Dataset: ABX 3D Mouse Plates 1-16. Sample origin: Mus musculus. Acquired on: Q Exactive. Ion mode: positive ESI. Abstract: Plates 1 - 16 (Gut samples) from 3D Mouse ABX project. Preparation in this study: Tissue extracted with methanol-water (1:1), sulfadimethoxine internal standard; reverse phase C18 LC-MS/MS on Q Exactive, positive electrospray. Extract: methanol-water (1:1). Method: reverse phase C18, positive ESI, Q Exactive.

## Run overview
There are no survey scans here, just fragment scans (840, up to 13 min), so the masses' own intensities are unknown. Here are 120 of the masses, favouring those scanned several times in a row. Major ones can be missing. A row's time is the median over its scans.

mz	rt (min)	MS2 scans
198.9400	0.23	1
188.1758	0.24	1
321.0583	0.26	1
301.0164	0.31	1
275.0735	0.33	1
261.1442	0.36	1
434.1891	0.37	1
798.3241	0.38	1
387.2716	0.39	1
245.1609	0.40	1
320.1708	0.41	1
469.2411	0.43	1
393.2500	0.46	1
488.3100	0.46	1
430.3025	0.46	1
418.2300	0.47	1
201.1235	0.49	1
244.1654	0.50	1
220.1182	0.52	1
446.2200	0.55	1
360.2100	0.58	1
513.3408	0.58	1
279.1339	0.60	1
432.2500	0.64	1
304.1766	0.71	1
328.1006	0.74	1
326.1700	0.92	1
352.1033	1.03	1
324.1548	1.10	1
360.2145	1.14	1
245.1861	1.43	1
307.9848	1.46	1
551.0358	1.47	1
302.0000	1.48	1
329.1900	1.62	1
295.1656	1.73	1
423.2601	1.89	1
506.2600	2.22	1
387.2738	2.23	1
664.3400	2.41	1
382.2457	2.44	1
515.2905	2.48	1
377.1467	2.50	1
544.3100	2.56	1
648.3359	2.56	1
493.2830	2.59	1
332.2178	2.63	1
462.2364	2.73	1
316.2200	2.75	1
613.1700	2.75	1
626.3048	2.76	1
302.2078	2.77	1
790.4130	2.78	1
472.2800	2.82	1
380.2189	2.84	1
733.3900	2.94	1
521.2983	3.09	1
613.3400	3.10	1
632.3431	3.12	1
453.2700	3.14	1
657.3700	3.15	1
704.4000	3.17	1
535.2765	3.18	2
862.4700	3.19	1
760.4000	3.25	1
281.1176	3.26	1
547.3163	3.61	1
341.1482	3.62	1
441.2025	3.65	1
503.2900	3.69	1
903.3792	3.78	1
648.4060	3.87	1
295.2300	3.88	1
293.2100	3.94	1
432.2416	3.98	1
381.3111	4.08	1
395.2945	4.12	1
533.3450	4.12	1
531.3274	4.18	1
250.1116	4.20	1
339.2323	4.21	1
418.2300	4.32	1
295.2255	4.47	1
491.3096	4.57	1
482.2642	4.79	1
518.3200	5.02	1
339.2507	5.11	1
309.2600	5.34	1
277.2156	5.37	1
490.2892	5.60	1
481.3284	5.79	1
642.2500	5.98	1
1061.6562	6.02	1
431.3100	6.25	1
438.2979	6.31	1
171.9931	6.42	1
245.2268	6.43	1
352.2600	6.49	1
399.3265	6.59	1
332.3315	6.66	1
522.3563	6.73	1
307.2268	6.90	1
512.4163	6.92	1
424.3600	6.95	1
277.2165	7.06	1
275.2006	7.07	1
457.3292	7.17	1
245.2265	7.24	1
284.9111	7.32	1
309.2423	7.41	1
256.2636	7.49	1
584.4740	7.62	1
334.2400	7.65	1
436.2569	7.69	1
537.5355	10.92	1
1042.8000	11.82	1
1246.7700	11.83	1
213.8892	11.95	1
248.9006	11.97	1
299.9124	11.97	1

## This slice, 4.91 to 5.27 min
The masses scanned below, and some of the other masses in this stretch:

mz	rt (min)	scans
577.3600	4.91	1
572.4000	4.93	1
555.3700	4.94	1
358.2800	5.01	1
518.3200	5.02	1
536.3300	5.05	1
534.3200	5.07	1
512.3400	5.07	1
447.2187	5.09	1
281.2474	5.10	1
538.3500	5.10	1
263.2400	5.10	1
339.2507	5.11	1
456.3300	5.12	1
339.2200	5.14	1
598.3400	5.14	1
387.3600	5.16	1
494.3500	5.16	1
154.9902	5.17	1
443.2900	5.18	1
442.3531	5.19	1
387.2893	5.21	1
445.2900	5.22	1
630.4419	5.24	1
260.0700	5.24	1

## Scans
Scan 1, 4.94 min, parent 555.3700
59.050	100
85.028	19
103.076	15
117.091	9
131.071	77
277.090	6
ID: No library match. No confident formula. Small ions: 131.071 C6H11O3+, 117.091 C6H13O2+, 103.076 C5H11O2+, 85.028 C4H5O2+, 59.050 C3H7O+.

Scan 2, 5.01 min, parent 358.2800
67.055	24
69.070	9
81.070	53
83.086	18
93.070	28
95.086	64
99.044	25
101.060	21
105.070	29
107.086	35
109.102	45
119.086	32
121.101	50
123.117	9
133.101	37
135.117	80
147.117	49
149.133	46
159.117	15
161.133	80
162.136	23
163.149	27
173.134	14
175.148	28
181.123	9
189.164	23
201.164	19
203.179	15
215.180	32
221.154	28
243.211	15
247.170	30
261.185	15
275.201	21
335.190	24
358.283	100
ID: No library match. No confident formula. Small ions: 149.133 C11H17+, 147.117 C11H15+, 135.117 C10H15+, 133.101 C10H13+, 123.117 C9H15+, 121.101 C9H13+, 119.086 C9H11+, 109.102 C8H13+, 107.086 C8H11+, 105.070 C8H9+, 101.060 C5H9O2+, 99.044 C5H7O2+, 95.086 C7H11+, 93.070 C7H9+, 83.086 C6H11+, 81.070 C6H9+, 69.070 C5H9+, 67.055 C5H7+.

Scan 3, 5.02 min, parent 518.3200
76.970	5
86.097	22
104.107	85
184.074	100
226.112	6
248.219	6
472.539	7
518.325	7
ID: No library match. No confident formula. Small ions: 104.107 C5H14NO+, 86.097 C5H12N+. Commonly read as 104.107 (choline), though other structures fit.

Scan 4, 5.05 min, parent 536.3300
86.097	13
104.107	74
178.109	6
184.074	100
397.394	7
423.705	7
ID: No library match. No confident formula. Small ions: 104.107 C5H14NO+, 86.097 C5H12N+. Commonly read as 104.107 (choline), though other structures fit.

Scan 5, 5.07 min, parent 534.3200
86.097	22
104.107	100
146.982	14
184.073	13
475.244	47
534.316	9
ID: A weak lead: LPC 16:0;O, C24H50NO8P, [M+Na]+.
Annotated peaks:
- 86.097 = C5H12N+
- 104.107 = C5H14NO+
- 146.982 = C2H5NaO4P+
- 475.244 = C21H41NaO8P+ (C3H9N lost)
- 534.316 = C24H50NNaO8P+ precursor

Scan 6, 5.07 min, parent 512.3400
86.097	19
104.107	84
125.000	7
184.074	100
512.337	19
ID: Comes out with scan 5, and the two masses fit one molecule, C24H50NO8P, as [M+Na]+ there and [M+H]+ here. Without that clue: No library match. No confident formula. Small ions: 104.107 C5H14NO+, 86.097 C5H12N+. Commonly read as 104.107 (choline), though other structures fit.

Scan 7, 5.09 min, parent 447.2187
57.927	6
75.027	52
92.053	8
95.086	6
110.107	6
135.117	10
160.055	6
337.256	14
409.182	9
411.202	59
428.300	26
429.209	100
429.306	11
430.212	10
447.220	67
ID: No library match. No confident formula. Neutral losses: H2O to 429.209. Small ions: 135.117 C10H15+, 95.086 C7H11+.

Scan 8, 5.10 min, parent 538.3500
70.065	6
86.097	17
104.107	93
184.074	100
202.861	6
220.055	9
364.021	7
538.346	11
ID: Likely the lipid LPC 18:1;O (C26H52NO8P, [M+H]+).
Annotated peaks:
- 70.065 = C4H8N+
- 86.097 = C5H12N+
- 104.107 = C5H14NO+
- 184.074 = C5H15NO4P+
- 538.346 = C26H53NO8P+ precursor

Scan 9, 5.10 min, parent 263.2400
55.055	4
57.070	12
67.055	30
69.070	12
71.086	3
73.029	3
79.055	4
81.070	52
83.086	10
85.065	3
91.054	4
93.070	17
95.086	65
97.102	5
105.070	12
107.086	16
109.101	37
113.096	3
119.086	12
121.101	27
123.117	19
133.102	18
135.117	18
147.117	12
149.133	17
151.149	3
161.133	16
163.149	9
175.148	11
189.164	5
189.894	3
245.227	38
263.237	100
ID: Tentative composition C18H31O+.
Annotated peaks:
- 55.055 = C4H7+
- 57.070 = C4H9+
- 67.055 = C5H7+ (C13H24O lost)
- 69.070 = C5H9+ (C13H22O lost)
- 71.086 = C5H11+ (C13H20O lost)
- 79.055 = C6H7+ (C12H24O lost)
- 81.070 = C6H9+ (C12H22O lost)
- 83.086 = C6H11+ (C12H20O lost)
- 85.065 = C5H9O+ (C13H22 lost)
- 91.054 = C7H7+ (C11H24O lost)
- 93.070 = C7H9+ (C11H22O lost)
- 95.086 = C7H11+ (C11H20O lost)
- 97.102 = C7H13+ (C11H18O lost)
- 105.070 = C8H9+ (C10H22O lost)
- 107.086 = C8H11+ (C10H20O lost)
- 109.101 = C8H13+ (C10H18O lost)
- 113.096 = C7H13O+ (C11H18 lost)
- 119.086 = C9H11+ (C9H20O lost)
- 121.101 = C9H13+ (C9H18O lost)
- 123.117 = C9H15+ (C9H16O lost)
- 133.102 = C10H13+ (C8H18O lost)
- 135.117 = C10H15+ (C8H16O lost)
- 147.117 = C11H15+ (C7H16O lost)
- 149.133 = C11H17+ (C7H14O lost)
- 151.149 = C11H19+ (C7H12O lost)
- 161.133 = C12H17+ (C6H14O lost)
- 163.149 = C12H19+ (C6H12O lost)
- 175.148 = C13H19+ (C5H12O lost)
- 189.164 = C14H21+ (C4H10O lost)
- 245.227 = C18H29+ (H2O lost)
- 263.237 = C18H31O+ precursor

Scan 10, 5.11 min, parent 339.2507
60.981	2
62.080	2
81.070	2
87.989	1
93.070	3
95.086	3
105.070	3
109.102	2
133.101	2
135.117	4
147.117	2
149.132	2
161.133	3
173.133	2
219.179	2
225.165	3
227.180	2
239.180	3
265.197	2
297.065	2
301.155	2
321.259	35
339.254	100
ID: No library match. No confident formula. Small ions: 135.117 C10H15+, 133.101 C10H13+, 109.102 C8H13+, 105.070 C8H9+, 95.086 C7H11+, 93.070 C7H9+, 81.070 C6H9+.

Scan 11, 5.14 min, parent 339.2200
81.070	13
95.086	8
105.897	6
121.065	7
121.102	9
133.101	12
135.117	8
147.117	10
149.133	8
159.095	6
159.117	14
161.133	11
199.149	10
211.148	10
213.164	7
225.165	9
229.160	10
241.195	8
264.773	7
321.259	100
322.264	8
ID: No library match. No confident formula. Small ions: 161.133 C12H17+, 159.117 C12H15+, 149.133 C11H17+, 147.117 C11H15+, 135.117 C10H15+, 133.101 C10H13+, 121.102 C9H13+, 95.086 C7H11+, 81.070 C6H9+.

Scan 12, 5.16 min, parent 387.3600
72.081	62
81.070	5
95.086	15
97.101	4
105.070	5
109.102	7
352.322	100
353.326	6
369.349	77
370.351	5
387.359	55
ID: Tentative composition C22H47N2O3+.
Annotated peaks:
- 72.081 = C4H10N+
- 81.070 = C6H9+
- 95.086 = C7H11+
- 97.101 = C7H13+
- 105.070 = C8H9+
- 109.102 = C8H13+
- 352.322 = C22H42NO2+ (H2O + NH3 lost)
- 369.349 = C22H45N2O2+ (H2O lost)
- 387.359 = C22H47N2O3+ precursor

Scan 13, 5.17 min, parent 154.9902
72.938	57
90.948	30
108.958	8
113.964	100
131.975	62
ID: Likely inorganic or metal-containing ion.

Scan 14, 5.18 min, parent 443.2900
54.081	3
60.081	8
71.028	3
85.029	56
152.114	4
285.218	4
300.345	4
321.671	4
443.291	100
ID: Tentative composition C26H39N2O4+.
Annotated peaks:
- 60.081 = C3H10N+
- 85.029 = C4H5O2+
- 285.218 = C15H29N2O3+ (C11H10O lost)
- 443.291 = C26H39N2O4+ precursor

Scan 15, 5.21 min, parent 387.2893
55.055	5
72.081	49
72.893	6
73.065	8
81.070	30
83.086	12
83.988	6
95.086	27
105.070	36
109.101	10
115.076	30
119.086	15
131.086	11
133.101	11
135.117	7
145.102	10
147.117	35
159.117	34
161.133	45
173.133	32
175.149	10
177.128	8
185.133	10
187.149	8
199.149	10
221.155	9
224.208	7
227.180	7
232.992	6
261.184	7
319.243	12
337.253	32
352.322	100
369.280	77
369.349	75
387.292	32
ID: The ion is C25H39O3+.
Annotated peaks:
- 55.055 = C4H7+
- 73.065 = C4H9O+
- 81.070 = C6H9+
- 83.086 = C6H11+
- 95.086 = C7H11+
- 105.070 = C8H9+
- 109.101 = C8H13+
- 115.076 = C6H11O2+
- 119.086 = C9H11+
- 131.086 = C10H11+
- 133.101 = C10H13+
- 135.117 = C10H15+
- 145.102 = C11H13+
- 147.117 = C11H15+
- 159.117 = C12H15+
- 161.133 = C12H17+
- 173.133 = C13H17+
- 175.149 = C13H19+
- 177.128 = C12H17O+
- 185.133 = C14H17+
- 187.149 = C14H19+
- 199.149 = C15H19+ (C10H20O3 lost)
- 221.155 = C14H21O2+ (C11H18O lost)
- 227.180 = C17H23+ (C8H16O3 lost)
- 261.184 = C17H25O2+ (C8H14O lost)
- 319.243 = C24H31+
- 337.253 = C24H33O+
- 369.280 = C25H37O2+ (H2O lost)
- 387.292 = C25H39O3+ precursor

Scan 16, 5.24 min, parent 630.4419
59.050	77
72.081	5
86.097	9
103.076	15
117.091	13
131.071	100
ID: Tentative composition C30H64NO12+.
Annotated peaks:
- 59.050 = C3H7O+
- 103.076 = C5H11O2+
- 117.091 = C6H13O2+
- 131.071 = C6H11O3+
Candidates for C30H60O12 [M+NH4]+, with the chance of each:
- CC(O)COC(C)COC(C)COC(C)COC(C)COC(C)COC(C)COC(C)COC(C)COC(C)C(=O)O (in silico) (0.07)
- CC(O)COC(C)COC(C)COC(C)COC(C)COC(C)COC(C)COC(C)COC(C)COCCC(=O)O (0.04)
- other (0.89)

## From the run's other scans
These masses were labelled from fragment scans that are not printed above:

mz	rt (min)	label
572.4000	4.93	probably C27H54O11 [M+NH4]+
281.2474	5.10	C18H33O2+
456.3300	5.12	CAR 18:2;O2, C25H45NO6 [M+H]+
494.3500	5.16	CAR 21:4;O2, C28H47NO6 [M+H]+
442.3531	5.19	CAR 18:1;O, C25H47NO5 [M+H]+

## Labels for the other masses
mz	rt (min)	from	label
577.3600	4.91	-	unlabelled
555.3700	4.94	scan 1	unlabelled
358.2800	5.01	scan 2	unlabelled
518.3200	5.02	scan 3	unlabelled
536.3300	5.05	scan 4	unlabelled
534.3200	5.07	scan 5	tentatively LPC 16:0;O, C24H50NO8P [M+Na]+
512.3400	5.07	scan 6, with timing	probably [M+H]+ of the molecule that gives 534.3200 (tentatively LPC 16:0;O)
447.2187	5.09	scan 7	unlabelled
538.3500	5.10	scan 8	likely LPC 18:1;O, C26H52NO8P [M+H]+
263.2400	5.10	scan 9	tentatively C18H31O+
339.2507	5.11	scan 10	unlabelled
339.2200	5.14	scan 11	unlabelled
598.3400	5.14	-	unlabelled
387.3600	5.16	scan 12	tentatively C22H47N2O3+
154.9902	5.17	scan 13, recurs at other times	probably an inorganic or metal-containing ion (perhaps background, or a peak's tail)
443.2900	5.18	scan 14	tentatively C26H39N2O4+
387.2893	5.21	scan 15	C25H39O3+
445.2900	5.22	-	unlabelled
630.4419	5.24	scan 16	tentatively C30H64NO12+
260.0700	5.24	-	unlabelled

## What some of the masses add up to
- At 5.07 min, 2 masses probably come from one molecule, tentatively LPC 16:0;O (C24H50NO8P): 534.3200 [M+Na]+ and 512.3400 [M+H]+.